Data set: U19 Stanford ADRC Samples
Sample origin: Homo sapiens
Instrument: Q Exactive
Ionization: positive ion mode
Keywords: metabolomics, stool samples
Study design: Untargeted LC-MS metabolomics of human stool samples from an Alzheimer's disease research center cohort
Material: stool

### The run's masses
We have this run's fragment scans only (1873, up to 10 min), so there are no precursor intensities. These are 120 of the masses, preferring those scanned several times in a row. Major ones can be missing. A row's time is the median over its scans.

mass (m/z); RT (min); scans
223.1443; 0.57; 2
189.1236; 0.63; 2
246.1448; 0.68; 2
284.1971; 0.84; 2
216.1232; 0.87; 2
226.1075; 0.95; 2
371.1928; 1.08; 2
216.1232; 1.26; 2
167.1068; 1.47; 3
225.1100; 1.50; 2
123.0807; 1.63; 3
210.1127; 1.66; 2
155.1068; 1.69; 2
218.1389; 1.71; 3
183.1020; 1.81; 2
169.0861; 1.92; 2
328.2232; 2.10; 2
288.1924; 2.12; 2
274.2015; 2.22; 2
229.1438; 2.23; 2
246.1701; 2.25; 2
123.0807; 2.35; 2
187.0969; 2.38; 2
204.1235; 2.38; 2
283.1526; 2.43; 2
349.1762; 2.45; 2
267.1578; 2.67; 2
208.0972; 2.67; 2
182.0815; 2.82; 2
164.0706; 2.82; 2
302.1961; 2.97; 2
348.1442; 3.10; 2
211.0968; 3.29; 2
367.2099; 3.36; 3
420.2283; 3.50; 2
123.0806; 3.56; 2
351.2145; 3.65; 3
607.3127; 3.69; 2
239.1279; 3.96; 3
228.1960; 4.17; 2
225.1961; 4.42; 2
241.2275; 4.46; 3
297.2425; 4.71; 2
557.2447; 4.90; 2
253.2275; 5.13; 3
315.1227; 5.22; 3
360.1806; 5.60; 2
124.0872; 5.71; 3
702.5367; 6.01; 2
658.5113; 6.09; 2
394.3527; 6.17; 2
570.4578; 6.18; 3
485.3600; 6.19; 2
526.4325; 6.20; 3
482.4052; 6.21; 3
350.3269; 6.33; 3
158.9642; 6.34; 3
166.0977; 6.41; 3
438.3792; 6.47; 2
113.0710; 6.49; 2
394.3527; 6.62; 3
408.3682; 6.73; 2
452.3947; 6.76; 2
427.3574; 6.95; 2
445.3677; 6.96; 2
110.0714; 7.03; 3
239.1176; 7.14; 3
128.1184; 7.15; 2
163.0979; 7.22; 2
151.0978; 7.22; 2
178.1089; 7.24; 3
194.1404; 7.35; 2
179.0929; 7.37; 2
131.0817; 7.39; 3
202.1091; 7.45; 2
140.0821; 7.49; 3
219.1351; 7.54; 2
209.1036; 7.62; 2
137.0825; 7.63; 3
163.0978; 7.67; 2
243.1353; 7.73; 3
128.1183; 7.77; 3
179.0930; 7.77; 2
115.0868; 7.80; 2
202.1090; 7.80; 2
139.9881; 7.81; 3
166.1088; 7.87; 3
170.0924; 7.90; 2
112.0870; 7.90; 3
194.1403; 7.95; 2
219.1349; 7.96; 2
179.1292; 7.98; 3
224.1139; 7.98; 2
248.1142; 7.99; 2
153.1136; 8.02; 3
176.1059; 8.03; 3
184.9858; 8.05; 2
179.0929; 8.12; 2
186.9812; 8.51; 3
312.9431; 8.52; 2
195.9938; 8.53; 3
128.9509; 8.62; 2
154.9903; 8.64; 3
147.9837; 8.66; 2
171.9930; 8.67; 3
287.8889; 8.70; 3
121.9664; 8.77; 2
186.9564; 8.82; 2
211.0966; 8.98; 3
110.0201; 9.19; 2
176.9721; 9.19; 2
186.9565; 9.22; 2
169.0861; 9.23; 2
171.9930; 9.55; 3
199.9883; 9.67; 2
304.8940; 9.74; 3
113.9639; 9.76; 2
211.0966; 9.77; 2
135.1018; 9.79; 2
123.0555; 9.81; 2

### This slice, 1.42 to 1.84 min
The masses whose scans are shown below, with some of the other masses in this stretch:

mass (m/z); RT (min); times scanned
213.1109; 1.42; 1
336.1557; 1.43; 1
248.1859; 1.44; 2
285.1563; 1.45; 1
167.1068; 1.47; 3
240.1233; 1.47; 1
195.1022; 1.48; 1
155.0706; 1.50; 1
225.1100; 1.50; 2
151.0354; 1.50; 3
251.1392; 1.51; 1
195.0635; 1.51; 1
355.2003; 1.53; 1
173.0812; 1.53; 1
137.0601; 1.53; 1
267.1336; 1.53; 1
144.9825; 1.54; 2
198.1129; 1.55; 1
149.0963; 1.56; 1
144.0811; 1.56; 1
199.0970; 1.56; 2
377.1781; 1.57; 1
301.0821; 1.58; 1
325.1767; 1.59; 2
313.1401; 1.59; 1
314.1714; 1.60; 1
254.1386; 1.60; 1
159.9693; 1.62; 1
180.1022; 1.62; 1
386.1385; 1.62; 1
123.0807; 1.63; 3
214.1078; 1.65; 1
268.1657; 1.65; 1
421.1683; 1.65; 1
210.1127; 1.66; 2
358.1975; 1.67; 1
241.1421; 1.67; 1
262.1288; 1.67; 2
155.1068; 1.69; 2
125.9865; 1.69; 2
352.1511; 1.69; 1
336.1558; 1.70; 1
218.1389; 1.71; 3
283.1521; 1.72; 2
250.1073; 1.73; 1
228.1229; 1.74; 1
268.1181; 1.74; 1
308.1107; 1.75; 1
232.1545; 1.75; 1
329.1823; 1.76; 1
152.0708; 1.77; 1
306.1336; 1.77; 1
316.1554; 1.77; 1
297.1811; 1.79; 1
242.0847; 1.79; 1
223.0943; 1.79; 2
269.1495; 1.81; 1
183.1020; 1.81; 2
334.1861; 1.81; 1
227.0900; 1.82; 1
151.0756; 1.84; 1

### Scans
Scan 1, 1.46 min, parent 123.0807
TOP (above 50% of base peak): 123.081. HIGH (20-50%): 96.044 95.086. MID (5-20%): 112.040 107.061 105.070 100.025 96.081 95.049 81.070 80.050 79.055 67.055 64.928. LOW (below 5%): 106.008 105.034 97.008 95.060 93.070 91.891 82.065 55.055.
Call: The ion is C8H11O+.

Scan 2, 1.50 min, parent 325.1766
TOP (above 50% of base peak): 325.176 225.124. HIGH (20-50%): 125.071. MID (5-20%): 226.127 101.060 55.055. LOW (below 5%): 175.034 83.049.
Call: Tentative composition C16H25N2O5+. A better scan would help confirm this.
Peaks:
m/z 325.176 precursor
m/z 225.124 C11H17N2O3+
m/z 175.034 C5H7N2O5+
m/z 125.071 C6H9N2O+
m/z 101.060 C5H9O2+
m/z 83.049 C5H7O+
m/z 55.055 C4H7+

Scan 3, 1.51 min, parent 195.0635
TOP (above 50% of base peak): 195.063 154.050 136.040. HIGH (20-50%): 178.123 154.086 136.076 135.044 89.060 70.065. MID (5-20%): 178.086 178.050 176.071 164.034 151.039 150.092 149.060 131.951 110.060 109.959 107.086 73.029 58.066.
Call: Low-mass fragments fit 154.050 C7H8NO3+, 107.086 C8H11+, 89.060 C4H9O2+, 73.029 C3H5O2+, 58.066 C3H8N+. Commonly read as 89.060 (polyethylene glycol unit), though other structures fit. Formula: undetermined. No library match.

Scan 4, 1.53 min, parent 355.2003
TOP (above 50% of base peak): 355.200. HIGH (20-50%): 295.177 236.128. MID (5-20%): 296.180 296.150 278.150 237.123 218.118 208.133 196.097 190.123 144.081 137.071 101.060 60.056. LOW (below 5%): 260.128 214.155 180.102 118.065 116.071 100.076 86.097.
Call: Low-mass fragments fit 144.081 C10H10N+, 137.071 C7H9N2O+, 118.065 C8H8N+, 116.071 C5H10NO2+, 101.060 C5H9O2+, 100.076 C5H10NO+, 86.097 C5H12N+. Formula: undetermined. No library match.

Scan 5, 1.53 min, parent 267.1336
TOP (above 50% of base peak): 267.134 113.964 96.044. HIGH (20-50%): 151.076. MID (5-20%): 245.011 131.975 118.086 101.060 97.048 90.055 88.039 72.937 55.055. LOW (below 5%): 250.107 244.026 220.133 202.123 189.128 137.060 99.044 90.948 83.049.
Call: Tentative composition C13H19N2O4+. A better scan would help confirm this.
Peaks:
m/z 267.134 precursor
m/z 250.107 C13H16NO4+ (NH3 lost)
m/z 151.076 C9H11O2+
m/z 137.060 C8H9O2+
m/z 118.086 C5H12NO2+
m/z 101.060 C5H9O2+
m/z 99.044 C5H7O2+
m/z 96.044 C5H6NO+
m/z 90.055 C3H8NO2+
m/z 88.039 C3H6NO2+
m/z 83.049 C5H7O+
m/z 55.055 C4H7+

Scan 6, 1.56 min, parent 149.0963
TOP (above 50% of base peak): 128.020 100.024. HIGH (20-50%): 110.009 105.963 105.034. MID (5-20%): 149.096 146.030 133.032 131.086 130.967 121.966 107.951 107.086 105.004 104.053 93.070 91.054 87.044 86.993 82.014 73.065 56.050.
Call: Tentative composition C10H13O+. Much of the strong signal is not assigned to this ion.

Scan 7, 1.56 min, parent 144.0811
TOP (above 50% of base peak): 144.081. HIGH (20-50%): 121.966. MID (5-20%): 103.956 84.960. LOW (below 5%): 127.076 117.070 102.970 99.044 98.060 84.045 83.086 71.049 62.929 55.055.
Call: Tentative composition C10H10N+. A better scan would help confirm this.

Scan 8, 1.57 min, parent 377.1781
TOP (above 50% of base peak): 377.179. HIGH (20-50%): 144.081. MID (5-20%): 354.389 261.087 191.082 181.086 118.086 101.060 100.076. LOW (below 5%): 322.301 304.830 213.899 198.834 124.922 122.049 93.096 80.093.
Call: Low-mass fragments fit 144.081 C10H10N+, 118.086 C5H12NO2+, 101.060 C5H9O2+, 100.076 C5H10NO+. Formula: undetermined. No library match.

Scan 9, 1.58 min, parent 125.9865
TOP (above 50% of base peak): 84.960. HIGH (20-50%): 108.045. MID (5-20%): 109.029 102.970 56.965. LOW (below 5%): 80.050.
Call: Likely calcium adduct ion: CaC3H4NO2+.

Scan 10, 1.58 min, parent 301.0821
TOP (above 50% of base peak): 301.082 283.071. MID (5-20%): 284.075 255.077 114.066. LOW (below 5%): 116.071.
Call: Tentatively CN(C)c1ccc2nc3c(C(=O)O)cc(=O)c(O)c-3oc2c1 (C15H12N2O5, [M+H]+).
Peaks:
m/z 301.082 precursor
m/z 283.071 C15H11N2O4+ (H2O lost)
m/z 255.077 C14H11N2O3+ (CH2O2 lost)
Possible structures for C15H12N2O5 [M+H]+ (probability):
CN(C)c1ccc2nc3c(C(=O)O)cc(=O)c(O)c-3oc2c1: 0.51
5-[[4-(carboxymethyl)phenyl]diazenyl]-2-hydroxybenzoic acid, O=C(O)Cc1ccc(N=Nc2ccc(O)c(C(=O)O)c2)cc1: 0.07
not listed: 0.42

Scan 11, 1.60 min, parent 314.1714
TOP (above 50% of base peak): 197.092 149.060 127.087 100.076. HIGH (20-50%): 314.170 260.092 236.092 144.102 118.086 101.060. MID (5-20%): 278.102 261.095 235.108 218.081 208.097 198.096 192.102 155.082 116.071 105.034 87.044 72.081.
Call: Tentative composition C14H24N3O5+.
Peaks:
m/z 314.170 precursor
m/z 236.092 C12H14NO4+
m/z 235.108 C12H15N2O3+
m/z 218.081 C12H12NO3+
m/z 208.097 C11H14NO3+
m/z 197.092 C9H13N2O3+
m/z 192.102 C11H14NO2+
m/z 155.082 C7H11N2O2+
m/z 149.060 C9H9O2+
m/z 144.102 C7H14NO2+
m/z 127.087 C6H11N2O+
m/z 118.086 C5H12NO2+
m/z 116.071 C5H10NO2+
m/z 105.034 C7H5O+
m/z 101.060 C5H9O2+
m/z 100.076 C5H10NO+
m/z 87.044 C4H7O2+
m/z 72.081 C4H10N+

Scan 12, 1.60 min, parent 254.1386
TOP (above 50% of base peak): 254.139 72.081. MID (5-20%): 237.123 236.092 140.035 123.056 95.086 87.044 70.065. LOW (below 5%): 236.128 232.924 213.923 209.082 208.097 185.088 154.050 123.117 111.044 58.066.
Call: Likely formula C13H19NO4 ([M+H]+, ion C13H20NO4+).
Peaks:
m/z 254.139 precursor
m/z 236.128 C13H18NO3+ (H2O lost)
m/z 209.082 C11H13O4+ (C2H7N lost)
m/z 208.097 C11H14NO3+ (C2H6O lost)
m/z 154.050 C7H8NO3+
m/z 140.035 C6H6NO3+
m/z 123.117 C9H15+
m/z 111.044 C6H7O2+
m/z 95.086 C7H11+
m/z 87.044 C4H7O2+
m/z 72.081 C4H10N+
m/z 70.065 C4H8N+
m/z 58.066 C3H8N+

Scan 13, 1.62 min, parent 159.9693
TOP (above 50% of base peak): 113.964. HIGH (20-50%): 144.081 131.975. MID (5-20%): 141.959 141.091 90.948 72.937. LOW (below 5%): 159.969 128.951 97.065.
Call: Likely inorganic or metal-containing ion.

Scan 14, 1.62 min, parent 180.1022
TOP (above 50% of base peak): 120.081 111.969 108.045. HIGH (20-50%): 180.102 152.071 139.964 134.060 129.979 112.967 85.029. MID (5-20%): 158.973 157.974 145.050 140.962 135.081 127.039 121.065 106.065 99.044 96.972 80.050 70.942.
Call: The ion is C10H14NO2+. Likely class: Carboxylic acids and derivatives.
Peaks:
m/z 180.102 precursor
m/z 152.071 C8H10NO2+ (C2H4 lost)
m/z 135.081 C9H11O+ (CH3NO lost)
m/z 134.060 C8H8NO+ (C2H6O lost)
m/z 121.065 C8H9O+ (C2H5NO lost)
m/z 120.081 C8H10N+ (C2H4O2 lost)
m/z 108.045 C6H6NO+ (C4H8O lost)
m/z 106.065 C7H8N+ (C3H6O2 lost)
m/z 99.044 C5H7O2+ (C5H7N lost)
m/z 85.029 C4H5O2+ (C6H9N lost)
m/z 80.050 C5H6N+

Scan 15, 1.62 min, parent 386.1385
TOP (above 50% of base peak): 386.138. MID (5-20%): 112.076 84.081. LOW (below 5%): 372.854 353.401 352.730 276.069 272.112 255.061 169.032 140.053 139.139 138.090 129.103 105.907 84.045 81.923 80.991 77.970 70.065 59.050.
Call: Tentative composition C16H24N3O6S+. Another ion of the same compound would help confirm this.
Peaks:
m/z 386.138 precursor
m/z 276.069 C14H14NO3S+
m/z 255.061 C10H11N2O6+
m/z 169.032 C8H9O2S+
m/z 140.053 C7H10NS+
m/z 129.103 C6H13N2O+
m/z 112.076 C6H10NO+
m/z 84.081 C5H10N+
m/z 84.045 C4H6NO+
m/z 70.065 C4H8N+
m/z 59.050 C3H7O+

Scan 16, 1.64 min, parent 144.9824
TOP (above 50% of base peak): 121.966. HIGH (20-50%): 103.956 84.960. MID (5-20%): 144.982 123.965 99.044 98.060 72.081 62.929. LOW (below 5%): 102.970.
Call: Likely inorganic or metal-containing ion. A better scan would help confirm this.

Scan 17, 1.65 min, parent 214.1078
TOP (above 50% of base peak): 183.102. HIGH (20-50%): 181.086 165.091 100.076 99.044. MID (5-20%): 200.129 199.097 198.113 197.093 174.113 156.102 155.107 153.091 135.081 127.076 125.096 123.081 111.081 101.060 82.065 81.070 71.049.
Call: Tentative composition C10H16NO4+.

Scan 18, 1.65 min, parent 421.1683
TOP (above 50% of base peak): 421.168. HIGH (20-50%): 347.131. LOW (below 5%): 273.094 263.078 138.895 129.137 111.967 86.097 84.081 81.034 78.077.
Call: Low-mass fragments fit 86.097 C5H12N+, 84.081 C5H10N+, 81.034 C5H5O+. Formula: undetermined. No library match.

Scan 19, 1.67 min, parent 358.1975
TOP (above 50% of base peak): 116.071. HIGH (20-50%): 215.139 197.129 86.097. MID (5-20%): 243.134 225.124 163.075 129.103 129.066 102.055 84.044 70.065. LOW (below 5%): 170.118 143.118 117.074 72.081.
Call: [M+H]+ of C16H27N3O6; a weak lead is Glu-Ile-Pro, CCC(C)C(NC(=O)C(N)CCC(=O)O)C(=O)N1CCCC1C(=O)O or something close to it. Likely class: Carboxylic acids and derivatives.
Peaks:
m/z 243.134 C11H19N2O4+
m/z 225.124 C11H17N2O3+
m/z 215.139 C10H19N2O3+
m/z 197.129 C10H17N2O2+
m/z 170.118 C9H16NO2+
m/z 163.075 C10H11O2+
m/z 143.118 C7H15N2O+
m/z 129.103 C6H13N2O+
m/z 129.066 C5H9N2O2+
m/z 116.071 C5H10NO2+
m/z 102.055 C4H8NO2+
m/z 86.097 C5H12N+
m/z 84.044 C4H6NO+
m/z 72.081 C4H10N+
m/z 70.065 C4H8N+
Possible structures for C16H27N3O6 [M+H]+ (probability):
Glu-Ile-Pro, CCC(C)C(NC(=O)C(N)CCC(=O)O)C(=O)N1CCCC1C(=O)O: 0.24
Glu-Leu-Pro, CC(C)CC(NC(=O)C(N)CCC(=O)O)C(=O)N1CCCC1C(=O)O: 0.11
not listed: 0.65

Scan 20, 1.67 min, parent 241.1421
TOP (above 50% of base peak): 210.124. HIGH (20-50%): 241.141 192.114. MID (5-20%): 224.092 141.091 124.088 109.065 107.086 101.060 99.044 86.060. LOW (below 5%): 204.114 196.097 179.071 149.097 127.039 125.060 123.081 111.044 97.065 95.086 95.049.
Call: Low-mass fragments fit 141.091 C8H13O2+, 109.065 C7H9O+, 107.086 C8H11+, 101.060 C5H9O2+, 99.044 C5H7O2+. Formula: undetermined. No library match.

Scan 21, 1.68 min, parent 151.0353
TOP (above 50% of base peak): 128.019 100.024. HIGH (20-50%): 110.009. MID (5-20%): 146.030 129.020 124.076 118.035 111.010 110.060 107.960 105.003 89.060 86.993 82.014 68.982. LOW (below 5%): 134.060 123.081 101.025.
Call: Likely magnesium adduct ion: MgC5H7N2O2+.

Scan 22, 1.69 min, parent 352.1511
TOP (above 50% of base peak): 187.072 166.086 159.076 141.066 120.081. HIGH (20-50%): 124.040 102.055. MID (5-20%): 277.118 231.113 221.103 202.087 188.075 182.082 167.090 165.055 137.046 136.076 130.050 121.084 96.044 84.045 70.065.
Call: [M+H]+ of C16H21N3O6; a weak lead is Gly-Glu-Phe, NCC(=O)NC(CCC(=O)O)C(=O)NC(Cc1ccccc1)C(=O)O or something close to it. Likely class: Carboxylic acids and derivatives.
Peaks:
m/z 277.118 C14H17N2O4+ (C2H5NO2 lost)
m/z 231.113 C13H15N2O2+
m/z 221.103 C9H17O6+
m/z 202.087 C12H12NO2+
m/z 187.072 C7H11N2O4+
m/z 182.082 C9H12NO3+
m/z 166.086 C9H12NO2+
m/z 165.055 C9H9O3+
m/z 159.076 C6H11N2O3+
m/z 141.066 C6H9N2O2+
m/z 136.076 C8H10NO+
m/z 130.050 C5H8NO3+
m/z 124.040 C6H6NO2+
m/z 120.081 C8H10N+
m/z 102.055 C4H8NO2+
m/z 96.044 C5H6NO+
m/z 84.045 C4H6NO+
m/z 70.065 C4H8N+

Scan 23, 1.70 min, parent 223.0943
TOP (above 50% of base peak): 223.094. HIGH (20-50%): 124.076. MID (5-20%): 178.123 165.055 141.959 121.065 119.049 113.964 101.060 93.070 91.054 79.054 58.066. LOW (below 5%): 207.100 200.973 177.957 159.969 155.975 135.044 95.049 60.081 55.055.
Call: Likely formula C10H16O4 ([M+Na]+, ion C10H16NaO4+).

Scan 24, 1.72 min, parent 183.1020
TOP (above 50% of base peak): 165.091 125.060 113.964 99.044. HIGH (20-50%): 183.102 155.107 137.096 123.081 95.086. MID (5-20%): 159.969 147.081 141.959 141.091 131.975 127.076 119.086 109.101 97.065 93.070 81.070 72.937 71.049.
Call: Likely formula C10H14O3 ([M+H]+, ion C10H15O3+).
Peaks:
m/z 183.102 precursor
m/z 165.091 C10H13O2+ (H2O lost)
m/z 155.107 C9H15O2+ (CO lost)
m/z 147.081 C10H11O+ (2 H2O lost)
m/z 141.091 C8H13O2+ (C2H2O lost)
m/z 137.096 C9H13O+ (CH2O2 lost)
m/z 127.076 C7H11O2+ (C3H4O lost)
m/z 125.060 C7H9O2+ (C3H6O lost)
m/z 123.081 C8H11O+ (C2H4O2 lost)
m/z 119.086 C9H11+ (CH2O2 + H2O lost)
m/z 109.101 C8H13+ (C2H2O3 lost)
m/z 99.044 C5H7O2+ (C5H8O lost)
m/z 97.065 C6H9O+ (C4H6O2 lost)
m/z 95.086 C7H11+ (C3H4O3 lost)
m/z 93.070 C7H9+ (C3H6O3 lost)
m/z 81.070 C6H9+
m/z 71.049 C4H7O+

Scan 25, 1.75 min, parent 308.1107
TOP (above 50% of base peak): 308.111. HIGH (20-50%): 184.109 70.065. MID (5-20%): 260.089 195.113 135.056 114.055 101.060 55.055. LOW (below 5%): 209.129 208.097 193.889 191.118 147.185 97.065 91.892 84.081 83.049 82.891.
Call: Tentative composition C13H19NNaO6+. Another ion of the same compound would help confirm this.
Peaks:
m/z 308.111 precursor
m/z 260.089 C12H15NNaO4+ (CH4O2 lost)
m/z 208.097 C11H14NO3+
m/z 114.055 C5H8NO2+
m/z 101.060 C5H9O2+
m/z 97.065 C6H9O+
m/z 84.081 C5H10N+
m/z 83.049 C5H7O+
m/z 70.065 C4H8N+
m/z 55.055 C4H7+

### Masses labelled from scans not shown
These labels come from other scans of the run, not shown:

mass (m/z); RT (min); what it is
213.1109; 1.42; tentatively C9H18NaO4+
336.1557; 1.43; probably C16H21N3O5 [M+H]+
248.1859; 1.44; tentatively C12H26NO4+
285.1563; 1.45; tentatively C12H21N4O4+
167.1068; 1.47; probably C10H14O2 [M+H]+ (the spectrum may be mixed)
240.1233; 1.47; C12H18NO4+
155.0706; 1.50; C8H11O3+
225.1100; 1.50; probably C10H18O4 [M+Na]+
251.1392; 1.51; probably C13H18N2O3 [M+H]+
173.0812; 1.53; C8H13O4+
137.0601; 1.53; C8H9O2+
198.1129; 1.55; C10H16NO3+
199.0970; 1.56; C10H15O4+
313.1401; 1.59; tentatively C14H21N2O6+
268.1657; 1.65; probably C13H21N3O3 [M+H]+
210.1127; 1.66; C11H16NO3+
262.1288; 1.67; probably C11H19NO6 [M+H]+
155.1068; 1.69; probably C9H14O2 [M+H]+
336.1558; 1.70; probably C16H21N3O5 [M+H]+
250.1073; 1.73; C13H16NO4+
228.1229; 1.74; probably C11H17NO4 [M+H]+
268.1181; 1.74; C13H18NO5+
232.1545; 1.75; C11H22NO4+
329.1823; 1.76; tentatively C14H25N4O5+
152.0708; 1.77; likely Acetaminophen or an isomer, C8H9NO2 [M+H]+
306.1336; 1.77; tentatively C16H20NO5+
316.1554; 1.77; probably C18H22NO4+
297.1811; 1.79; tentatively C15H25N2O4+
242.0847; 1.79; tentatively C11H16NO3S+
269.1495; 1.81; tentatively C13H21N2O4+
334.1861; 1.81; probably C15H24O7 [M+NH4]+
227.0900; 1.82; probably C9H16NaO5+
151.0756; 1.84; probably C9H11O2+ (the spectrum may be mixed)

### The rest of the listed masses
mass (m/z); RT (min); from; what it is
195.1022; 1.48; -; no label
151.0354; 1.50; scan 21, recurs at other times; probably a magnesium adduct ion (perhaps background, or a peak's tail)
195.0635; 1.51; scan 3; no label
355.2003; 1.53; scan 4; no label
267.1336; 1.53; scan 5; tentatively C13H19N2O4+
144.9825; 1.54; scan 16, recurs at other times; probably an inorganic or metal-containing ion (perhaps background, or a peak's tail)
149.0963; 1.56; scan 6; tentatively C10H13O+ (the spectrum may be mixed)
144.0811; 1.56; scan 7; tentatively C10H10N+
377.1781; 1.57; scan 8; no label
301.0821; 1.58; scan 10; tentatively CN(C)c1ccc2nc3c(C(=O)O)cc(=O)c(O)c-3oc2c1, C15H12N2O5 [M+H]+
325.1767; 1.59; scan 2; tentatively C16H25N2O5+
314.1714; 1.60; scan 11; tentatively C14H24N3O5+
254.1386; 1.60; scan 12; probably C13H19NO4 [M+H]+
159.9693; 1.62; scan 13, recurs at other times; probably an inorganic or metal-containing ion (perhaps background, or a peak's tail)
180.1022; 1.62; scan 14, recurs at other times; C10H14NO2+ (perhaps background, or a peak's tail)
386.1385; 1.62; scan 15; tentatively C16H24N3O6S+
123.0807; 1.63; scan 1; probably C8H11O+
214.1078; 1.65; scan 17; tentatively C10H16NO4+
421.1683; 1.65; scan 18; no label
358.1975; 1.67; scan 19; tentatively Glu-Ile-Pro or an isomer, C16H27N3O6 [M+H]+
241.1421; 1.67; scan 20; no label
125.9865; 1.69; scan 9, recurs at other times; probably a calcium adduct ion (perhaps background, or a peak's tail)
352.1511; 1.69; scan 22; tentatively Gly-Glu-Phe or an isomer, C16H21N3O6 [M+H]+
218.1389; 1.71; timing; probably [M+NH4]+ of the molecule that gives 223.0943 (C10H16O4)
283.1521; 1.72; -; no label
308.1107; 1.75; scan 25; tentatively C13H19NNaO6+
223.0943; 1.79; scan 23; probably C10H16O4 [M+Na]+
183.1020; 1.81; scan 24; probably C10H14O3 [M+H]+

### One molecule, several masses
- At 1.79 min, 2 masses probably come from one molecule, C10H16O4: 223.0943 [M+Na]+ and 218.1389 [M+NH4]+.